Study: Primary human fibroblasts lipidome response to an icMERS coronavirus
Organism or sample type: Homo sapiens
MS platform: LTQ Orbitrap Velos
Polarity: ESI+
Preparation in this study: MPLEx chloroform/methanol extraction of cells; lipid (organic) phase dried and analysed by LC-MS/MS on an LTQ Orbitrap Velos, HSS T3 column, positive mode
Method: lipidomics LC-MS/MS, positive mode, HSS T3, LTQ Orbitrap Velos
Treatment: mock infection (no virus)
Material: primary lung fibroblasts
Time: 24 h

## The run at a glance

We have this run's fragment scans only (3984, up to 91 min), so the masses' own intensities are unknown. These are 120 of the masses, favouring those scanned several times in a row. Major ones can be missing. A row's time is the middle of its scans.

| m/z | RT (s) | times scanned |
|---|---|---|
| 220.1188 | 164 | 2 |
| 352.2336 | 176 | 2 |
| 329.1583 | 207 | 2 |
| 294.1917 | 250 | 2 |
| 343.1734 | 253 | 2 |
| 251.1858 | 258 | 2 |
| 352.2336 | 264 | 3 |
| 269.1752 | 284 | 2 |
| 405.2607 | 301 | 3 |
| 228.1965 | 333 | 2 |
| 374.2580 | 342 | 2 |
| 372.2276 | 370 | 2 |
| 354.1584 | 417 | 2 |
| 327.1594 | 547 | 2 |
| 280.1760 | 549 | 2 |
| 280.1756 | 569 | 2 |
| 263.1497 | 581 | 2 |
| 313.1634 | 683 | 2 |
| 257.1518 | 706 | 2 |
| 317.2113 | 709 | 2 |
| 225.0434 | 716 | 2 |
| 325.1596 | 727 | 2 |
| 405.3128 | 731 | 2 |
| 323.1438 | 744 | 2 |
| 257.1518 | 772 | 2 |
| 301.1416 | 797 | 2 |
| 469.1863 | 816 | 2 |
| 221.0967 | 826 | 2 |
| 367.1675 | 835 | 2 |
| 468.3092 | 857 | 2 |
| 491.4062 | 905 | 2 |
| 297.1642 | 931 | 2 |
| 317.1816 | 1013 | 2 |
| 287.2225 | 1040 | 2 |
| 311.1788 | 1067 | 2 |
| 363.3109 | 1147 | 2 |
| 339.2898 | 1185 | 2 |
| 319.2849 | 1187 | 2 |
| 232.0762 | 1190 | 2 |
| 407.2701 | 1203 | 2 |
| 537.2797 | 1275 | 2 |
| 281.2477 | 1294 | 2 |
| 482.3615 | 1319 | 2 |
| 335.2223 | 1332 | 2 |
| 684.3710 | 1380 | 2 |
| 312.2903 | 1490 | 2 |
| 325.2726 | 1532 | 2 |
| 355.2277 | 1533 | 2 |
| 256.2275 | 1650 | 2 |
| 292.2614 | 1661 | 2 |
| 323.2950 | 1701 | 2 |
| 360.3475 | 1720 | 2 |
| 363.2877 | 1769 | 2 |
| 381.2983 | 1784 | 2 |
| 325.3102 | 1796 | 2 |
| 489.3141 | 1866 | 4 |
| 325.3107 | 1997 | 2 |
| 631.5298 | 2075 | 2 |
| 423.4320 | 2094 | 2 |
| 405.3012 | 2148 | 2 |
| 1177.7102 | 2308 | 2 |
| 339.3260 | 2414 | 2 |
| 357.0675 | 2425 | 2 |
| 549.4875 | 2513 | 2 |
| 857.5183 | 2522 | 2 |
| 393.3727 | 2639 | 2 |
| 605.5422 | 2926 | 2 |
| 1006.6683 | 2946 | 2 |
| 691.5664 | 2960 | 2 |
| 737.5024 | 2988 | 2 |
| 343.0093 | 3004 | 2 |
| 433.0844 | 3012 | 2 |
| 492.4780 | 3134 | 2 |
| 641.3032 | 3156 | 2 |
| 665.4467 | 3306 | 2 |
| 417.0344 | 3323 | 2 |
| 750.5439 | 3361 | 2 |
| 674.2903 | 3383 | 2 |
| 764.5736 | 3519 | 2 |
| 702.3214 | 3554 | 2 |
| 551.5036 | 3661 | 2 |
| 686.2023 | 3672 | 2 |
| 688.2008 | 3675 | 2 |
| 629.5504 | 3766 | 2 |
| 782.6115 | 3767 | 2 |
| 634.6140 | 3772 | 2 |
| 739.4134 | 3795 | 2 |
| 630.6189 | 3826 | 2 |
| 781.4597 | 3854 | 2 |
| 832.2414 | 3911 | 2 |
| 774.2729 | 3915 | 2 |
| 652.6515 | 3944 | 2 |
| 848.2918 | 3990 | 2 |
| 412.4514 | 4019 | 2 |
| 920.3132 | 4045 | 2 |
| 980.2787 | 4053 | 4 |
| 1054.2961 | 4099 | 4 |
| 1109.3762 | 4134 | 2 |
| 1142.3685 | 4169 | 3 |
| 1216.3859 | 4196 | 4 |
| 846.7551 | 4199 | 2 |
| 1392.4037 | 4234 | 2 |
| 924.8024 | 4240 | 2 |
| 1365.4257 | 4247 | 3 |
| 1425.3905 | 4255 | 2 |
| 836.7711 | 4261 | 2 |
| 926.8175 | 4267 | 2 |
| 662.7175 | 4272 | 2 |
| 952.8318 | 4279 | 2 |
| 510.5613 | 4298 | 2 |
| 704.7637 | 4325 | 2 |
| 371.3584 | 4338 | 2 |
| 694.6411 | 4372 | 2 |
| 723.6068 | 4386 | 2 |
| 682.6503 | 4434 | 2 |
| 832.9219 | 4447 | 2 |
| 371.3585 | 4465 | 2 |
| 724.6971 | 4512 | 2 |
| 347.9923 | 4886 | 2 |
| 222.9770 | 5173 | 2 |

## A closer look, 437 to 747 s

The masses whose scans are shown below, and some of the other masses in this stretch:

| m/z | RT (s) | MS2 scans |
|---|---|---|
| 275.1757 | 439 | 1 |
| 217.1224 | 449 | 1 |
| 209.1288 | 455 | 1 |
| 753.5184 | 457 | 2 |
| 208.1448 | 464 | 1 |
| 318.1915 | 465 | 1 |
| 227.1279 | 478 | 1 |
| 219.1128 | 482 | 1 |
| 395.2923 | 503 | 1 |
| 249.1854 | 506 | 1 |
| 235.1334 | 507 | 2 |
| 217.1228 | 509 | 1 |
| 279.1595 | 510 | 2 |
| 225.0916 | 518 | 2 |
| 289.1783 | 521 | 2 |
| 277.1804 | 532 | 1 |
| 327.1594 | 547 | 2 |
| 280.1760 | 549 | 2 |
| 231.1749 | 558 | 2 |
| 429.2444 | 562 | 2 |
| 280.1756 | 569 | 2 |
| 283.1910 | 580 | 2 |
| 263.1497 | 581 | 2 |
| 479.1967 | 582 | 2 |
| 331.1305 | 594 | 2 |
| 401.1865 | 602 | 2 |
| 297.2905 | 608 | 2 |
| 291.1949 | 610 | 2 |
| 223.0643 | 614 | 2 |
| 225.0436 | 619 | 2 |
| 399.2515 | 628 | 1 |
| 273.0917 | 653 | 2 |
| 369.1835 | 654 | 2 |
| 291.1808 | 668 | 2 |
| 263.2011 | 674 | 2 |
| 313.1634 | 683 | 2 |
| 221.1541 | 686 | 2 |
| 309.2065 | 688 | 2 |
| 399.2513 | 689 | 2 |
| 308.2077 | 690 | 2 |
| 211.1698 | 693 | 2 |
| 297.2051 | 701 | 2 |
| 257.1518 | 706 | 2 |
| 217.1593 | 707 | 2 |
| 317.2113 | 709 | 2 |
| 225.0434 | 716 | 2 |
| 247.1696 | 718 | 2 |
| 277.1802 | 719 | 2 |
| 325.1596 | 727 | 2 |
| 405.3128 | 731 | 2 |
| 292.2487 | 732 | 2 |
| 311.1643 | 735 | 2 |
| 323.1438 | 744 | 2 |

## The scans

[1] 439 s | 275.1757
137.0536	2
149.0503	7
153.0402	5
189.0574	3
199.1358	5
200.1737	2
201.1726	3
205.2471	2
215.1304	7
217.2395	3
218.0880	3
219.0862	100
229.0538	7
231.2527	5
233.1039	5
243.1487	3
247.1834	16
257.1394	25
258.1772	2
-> Best ion formula, uncertain: C16H23N2O2+. A better scan would help confirm this. Some main peaks are unassigned, so the spectrum may be mixed.

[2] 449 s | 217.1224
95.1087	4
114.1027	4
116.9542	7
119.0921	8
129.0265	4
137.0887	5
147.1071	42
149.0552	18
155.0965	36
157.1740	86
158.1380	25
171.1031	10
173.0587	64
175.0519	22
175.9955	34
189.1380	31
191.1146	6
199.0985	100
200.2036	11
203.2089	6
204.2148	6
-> Composition C14H17O2+; not identified further. A better scan would help confirm this. Some main peaks are unassigned, so the spectrum may be mixed.

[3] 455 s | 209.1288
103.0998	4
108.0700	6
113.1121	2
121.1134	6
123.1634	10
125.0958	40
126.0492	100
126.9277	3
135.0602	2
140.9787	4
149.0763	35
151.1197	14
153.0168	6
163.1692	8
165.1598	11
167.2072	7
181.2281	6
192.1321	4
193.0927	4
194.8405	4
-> Composition C11H17N2O2+; not identified further. A better scan would help confirm this. Some main peaks are unassigned, so the spectrum may be mixed.

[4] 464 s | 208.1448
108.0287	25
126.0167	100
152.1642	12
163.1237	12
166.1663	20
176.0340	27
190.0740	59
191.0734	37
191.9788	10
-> Composition C11H18N3O+; not identified further. A better scan would help confirm this. Some main peaks are unassigned, so the spectrum may be mixed.

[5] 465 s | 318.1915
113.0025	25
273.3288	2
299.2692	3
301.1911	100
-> Best ion formula, uncertain: C15H28NO6+. A better scan would help confirm this.

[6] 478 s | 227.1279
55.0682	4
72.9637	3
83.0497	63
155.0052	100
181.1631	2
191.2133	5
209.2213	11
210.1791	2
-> Best ion formula, uncertain: C12H19O4+. Some main peaks are unassigned, so the spectrum may be mixed.

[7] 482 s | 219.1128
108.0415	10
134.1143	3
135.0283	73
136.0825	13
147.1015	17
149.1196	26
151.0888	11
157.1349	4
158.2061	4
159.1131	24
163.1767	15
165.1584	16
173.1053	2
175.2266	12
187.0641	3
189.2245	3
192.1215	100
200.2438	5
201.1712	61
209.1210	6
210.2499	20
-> Best ion formula, uncertain: C12H15N2O2+. Some main peaks are unassigned, so the spectrum may be mixed.

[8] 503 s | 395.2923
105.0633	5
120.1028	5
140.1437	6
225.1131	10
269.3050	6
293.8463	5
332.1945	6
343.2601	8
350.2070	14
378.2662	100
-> Precursor loses NH3 to 378.2662. Low-mass fragments fit 140.1437 C9H18N+. No formula scored well. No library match.

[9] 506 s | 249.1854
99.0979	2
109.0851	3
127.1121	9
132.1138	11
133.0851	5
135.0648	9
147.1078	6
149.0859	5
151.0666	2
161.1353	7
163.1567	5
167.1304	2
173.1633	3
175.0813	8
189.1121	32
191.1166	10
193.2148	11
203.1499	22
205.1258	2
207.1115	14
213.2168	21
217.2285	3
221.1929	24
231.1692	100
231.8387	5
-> Composition C16H25O2+; not identified further. A better scan would help confirm this. Some main peaks are unassigned, so the spectrum may be mixed.

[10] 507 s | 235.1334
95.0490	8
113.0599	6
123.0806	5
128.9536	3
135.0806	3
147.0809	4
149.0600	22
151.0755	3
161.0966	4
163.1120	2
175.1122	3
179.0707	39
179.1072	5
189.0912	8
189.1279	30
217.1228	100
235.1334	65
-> Likely formula C14H18O3 ([M+H]+, ion C14H19O3+).
Fragment ions:
95.0490 C6H7O+
113.0599 C6H9O2+
123.0806 C8H11O+
149.0600 C9H9O2+ (C5H10O lost)
161.0966 C11H13O+ (C3H6O2 lost)
179.0707 C10H11O3+ (C4H8 lost)
179.1072 C11H15O2+ (C3H4O lost)
189.0912 C12H13O2+ (C2H6O lost)
189.1279 C13H17O+ (CH2O2 lost)
217.1228 C14H17O2+ (H2O lost)
235.1334 precursor
Possible structures for C14H18O3 [M+H]+ (probability):
CCOc1ccc(C2(C(=O)O)CC2(C)C)cc1, p=0.06
3-(4-ethoxyphenyl)-4-methylpent-2-enoic acid, CCOc1ccc(C(=CC(=O)O)C(C)C)cc1, p=0.04
none of these, p=0.90

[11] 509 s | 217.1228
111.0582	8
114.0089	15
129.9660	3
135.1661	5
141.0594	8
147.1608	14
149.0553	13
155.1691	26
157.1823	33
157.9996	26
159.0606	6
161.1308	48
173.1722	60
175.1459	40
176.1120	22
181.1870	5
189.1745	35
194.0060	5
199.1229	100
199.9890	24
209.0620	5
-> Composition C14H17O2+; not identified further. Another ion of the same compound would help confirm this. Some main peaks are unassigned, so the spectrum may be mixed.

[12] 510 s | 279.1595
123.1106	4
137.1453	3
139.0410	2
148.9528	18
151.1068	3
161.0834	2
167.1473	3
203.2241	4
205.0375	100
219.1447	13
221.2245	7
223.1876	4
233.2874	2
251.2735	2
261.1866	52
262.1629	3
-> Composition C16H23O4+; not identified further. A better scan would help confirm this. Some main peaks are unassigned, so the spectrum may be mixed.

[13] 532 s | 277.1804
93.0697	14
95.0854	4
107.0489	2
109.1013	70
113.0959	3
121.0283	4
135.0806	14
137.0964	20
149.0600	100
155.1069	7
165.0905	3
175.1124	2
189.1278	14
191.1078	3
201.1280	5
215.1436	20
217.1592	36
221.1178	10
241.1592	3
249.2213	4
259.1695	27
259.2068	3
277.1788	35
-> Composition C17H25O3+; not identified further.
Fragment ions:
93.0697 C7H9+
95.0854 C7H11+
109.1013 C8H13+
121.0283 C7H5O2+
135.0806 C9H11O+
137.0964 C9H13O+
149.0600 C9H9O2+
155.1069 C9H15O2+
189.1278 C13H17O+ (C4H8O2 lost)
201.1280 C14H17O+ (C3H8O2 lost)
215.1436 C15H19O+ (C2H6O2 lost)
217.1592 C15H21O+ (C2H4O2 lost)
221.1178 C13H17O3+ (C4H8 lost)
259.1695 C17H23O2+ (H2O lost)
277.1788 precursor

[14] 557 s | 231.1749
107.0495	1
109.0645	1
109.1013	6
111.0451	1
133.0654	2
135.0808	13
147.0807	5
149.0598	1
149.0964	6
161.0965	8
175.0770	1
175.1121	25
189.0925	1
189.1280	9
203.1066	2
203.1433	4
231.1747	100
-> Composition C16H23O+; not identified further.
Fragment ions:
109.1013 C8H13+
133.0654 C9H9O+ (C7H14 lost)
135.0808 C9H11O+ (C7H12 lost)
147.0807 C10H11O+ (C6H12 lost)
149.0964 C10H13O+ (C6H10 lost)
161.0965 C11H13O+ (C5H10 lost)
175.1121 C12H15O+ (C4H8 lost)
189.1280 C13H17O+ (C3H6 lost)
203.1433 C14H19O+ (C2H4 lost)
231.1747 precursor

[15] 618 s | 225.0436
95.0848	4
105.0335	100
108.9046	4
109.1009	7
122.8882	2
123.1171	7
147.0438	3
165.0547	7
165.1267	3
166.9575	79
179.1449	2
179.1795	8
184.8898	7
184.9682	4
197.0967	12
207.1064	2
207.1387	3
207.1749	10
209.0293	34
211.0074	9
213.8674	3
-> No formula scored well. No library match.

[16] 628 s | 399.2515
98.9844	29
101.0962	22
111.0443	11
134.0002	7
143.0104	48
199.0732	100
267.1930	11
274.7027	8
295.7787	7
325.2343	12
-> Likely Tri(butoxyethyl)phosphate, CCCCOCCOP(=O)(OCCOCCCC)OCCOCCCC (C18H39O7P, [M+H]+). Class: Organic phosphoric acids and derivatives.
Fragment ions:
98.9844 H4O4P+
101.0962 C6H13O+
111.0443 C6H7O2+
143.0104 C2H8O5P+
199.0732 C6H16O5P+
Possible structures for C18H39O7P [M+H]+ (probability):
Tri(butoxyethyl)phosphate, CCCCOCCOP(=O)(OCCOCCCC)OCCOCCCC, p=0.84
none of these, p=0.16

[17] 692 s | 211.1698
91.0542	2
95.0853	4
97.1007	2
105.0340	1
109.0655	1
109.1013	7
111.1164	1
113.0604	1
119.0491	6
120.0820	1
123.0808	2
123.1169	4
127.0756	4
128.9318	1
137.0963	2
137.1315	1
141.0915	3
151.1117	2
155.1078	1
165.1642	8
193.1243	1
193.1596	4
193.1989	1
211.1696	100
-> Likely formula C13H22O2 ([M+H]+, ion C13H23O2+).
Fragment ions:
91.0542 C7H7+
95.0853 C7H11+
97.1007 C7H13+
109.0655 C7H9O+
109.1013 C8H13+
111.1164 C8H15+
113.0604 C6H9O2+ (C7H14 lost)
123.0808 C8H11O+ (C5H12O lost)
123.1169 C9H15+ (C4H8O2 lost)
127.0756 C7H11O2+ (C6H12 lost)
137.0963 C9H13O+ (C4H10O lost)
141.0915 C8H13O2+ (C5H10 lost)
151.1117 C10H15O+ (C3H8O lost)
155.1078 C9H15O2+ (C4H8 lost)
165.1642 C12H21+ (CH2O2 lost)
193.1596 C13H21O+ (H2O lost)
211.1696 precursor
Possible structures for C13H22O2 [M+H]+ (probability):
2-heptyl-3,4-dimethyl-2H-furan-5-one, CCCCCCCC1OC(=O)C(C)=C1C, p=0.10
none of these, p=0.90

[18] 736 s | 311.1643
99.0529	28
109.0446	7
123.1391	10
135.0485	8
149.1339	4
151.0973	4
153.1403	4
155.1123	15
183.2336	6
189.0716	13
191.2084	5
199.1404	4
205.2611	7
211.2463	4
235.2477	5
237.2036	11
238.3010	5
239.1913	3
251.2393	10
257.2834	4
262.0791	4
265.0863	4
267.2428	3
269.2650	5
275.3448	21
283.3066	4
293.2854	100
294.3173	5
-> Composition C20H23O3+; not identified further. A better scan would help confirm this. Some main peaks are unassigned, so the spectrum may be mixed.

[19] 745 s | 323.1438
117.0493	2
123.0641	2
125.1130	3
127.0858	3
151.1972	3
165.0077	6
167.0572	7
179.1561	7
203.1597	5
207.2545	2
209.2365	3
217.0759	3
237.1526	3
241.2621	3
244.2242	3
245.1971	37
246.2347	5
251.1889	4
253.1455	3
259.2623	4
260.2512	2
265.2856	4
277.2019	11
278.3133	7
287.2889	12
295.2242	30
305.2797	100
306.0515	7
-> Composition C24H19O+; not identified further. A better scan would help confirm this. Some main peaks are unassigned, so the spectrum may be mixed.

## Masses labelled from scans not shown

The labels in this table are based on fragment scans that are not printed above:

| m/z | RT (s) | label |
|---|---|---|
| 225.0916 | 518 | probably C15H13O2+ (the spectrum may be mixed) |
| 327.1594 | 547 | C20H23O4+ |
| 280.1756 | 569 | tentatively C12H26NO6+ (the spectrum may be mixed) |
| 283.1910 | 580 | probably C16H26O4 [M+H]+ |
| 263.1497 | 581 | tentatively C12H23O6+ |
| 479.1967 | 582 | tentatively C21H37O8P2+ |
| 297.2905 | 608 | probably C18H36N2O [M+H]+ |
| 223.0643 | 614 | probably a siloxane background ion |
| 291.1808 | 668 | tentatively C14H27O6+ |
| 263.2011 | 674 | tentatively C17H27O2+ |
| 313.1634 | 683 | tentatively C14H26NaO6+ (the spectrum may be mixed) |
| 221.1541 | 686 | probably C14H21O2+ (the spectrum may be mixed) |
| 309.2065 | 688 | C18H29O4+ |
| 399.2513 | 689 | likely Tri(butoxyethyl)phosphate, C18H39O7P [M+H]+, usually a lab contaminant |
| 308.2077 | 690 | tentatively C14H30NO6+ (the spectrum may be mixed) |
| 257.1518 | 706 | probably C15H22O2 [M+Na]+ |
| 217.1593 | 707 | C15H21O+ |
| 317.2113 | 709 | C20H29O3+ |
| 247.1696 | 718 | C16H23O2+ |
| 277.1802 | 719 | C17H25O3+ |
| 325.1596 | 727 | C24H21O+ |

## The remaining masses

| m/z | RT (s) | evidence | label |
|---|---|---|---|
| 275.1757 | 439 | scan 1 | tentatively C16H23N2O2+ (the spectrum may be mixed) |
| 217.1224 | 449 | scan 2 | probably C14H17O2+ (the spectrum may be mixed) |
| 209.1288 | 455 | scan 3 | probably C11H17N2O2+ (the spectrum may be mixed) |
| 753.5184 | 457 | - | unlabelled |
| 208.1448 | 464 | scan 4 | probably C11H18N3O+ (the spectrum may be mixed) |
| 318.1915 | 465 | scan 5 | tentatively C15H28NO6+ |
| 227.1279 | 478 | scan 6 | tentatively C12H19O4+ (the spectrum may be mixed) |
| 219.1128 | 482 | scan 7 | tentatively C12H15N2O2+ (the spectrum may be mixed) |
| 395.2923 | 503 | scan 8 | unlabelled |
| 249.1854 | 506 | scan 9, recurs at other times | probably C16H25O2+ (the spectrum may be mixed) (perhaps background, or a peak's tail) |
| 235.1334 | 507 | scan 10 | probably C14H18O3 [M+H]+ |
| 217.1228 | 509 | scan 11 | probably C14H17O2+ (the spectrum may be mixed) |
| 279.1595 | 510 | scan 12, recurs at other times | probably C16H23O4+ (the spectrum may be mixed) (perhaps background, or a peak's tail) |
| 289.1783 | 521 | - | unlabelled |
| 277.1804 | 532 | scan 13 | C17H25O3+ |
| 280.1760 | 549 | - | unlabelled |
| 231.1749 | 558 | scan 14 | C16H23O+ |
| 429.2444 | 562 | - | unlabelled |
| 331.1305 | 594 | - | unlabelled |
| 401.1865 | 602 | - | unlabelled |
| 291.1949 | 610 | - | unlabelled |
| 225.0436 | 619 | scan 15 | unlabelled |
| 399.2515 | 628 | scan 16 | likely Tri(butoxyethyl)phosphate, C18H39O7P [M+H]+, usually a lab contaminant |
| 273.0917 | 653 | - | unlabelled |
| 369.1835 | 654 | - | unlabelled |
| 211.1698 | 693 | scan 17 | probably C13H22O2 [M+H]+ |
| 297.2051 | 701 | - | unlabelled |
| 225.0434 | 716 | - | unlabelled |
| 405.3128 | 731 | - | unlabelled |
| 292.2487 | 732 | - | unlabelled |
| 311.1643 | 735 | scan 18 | probably C20H23O3+ (the spectrum may be mixed) |
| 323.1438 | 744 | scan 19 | probably C24H19O+ (the spectrum may be mixed) |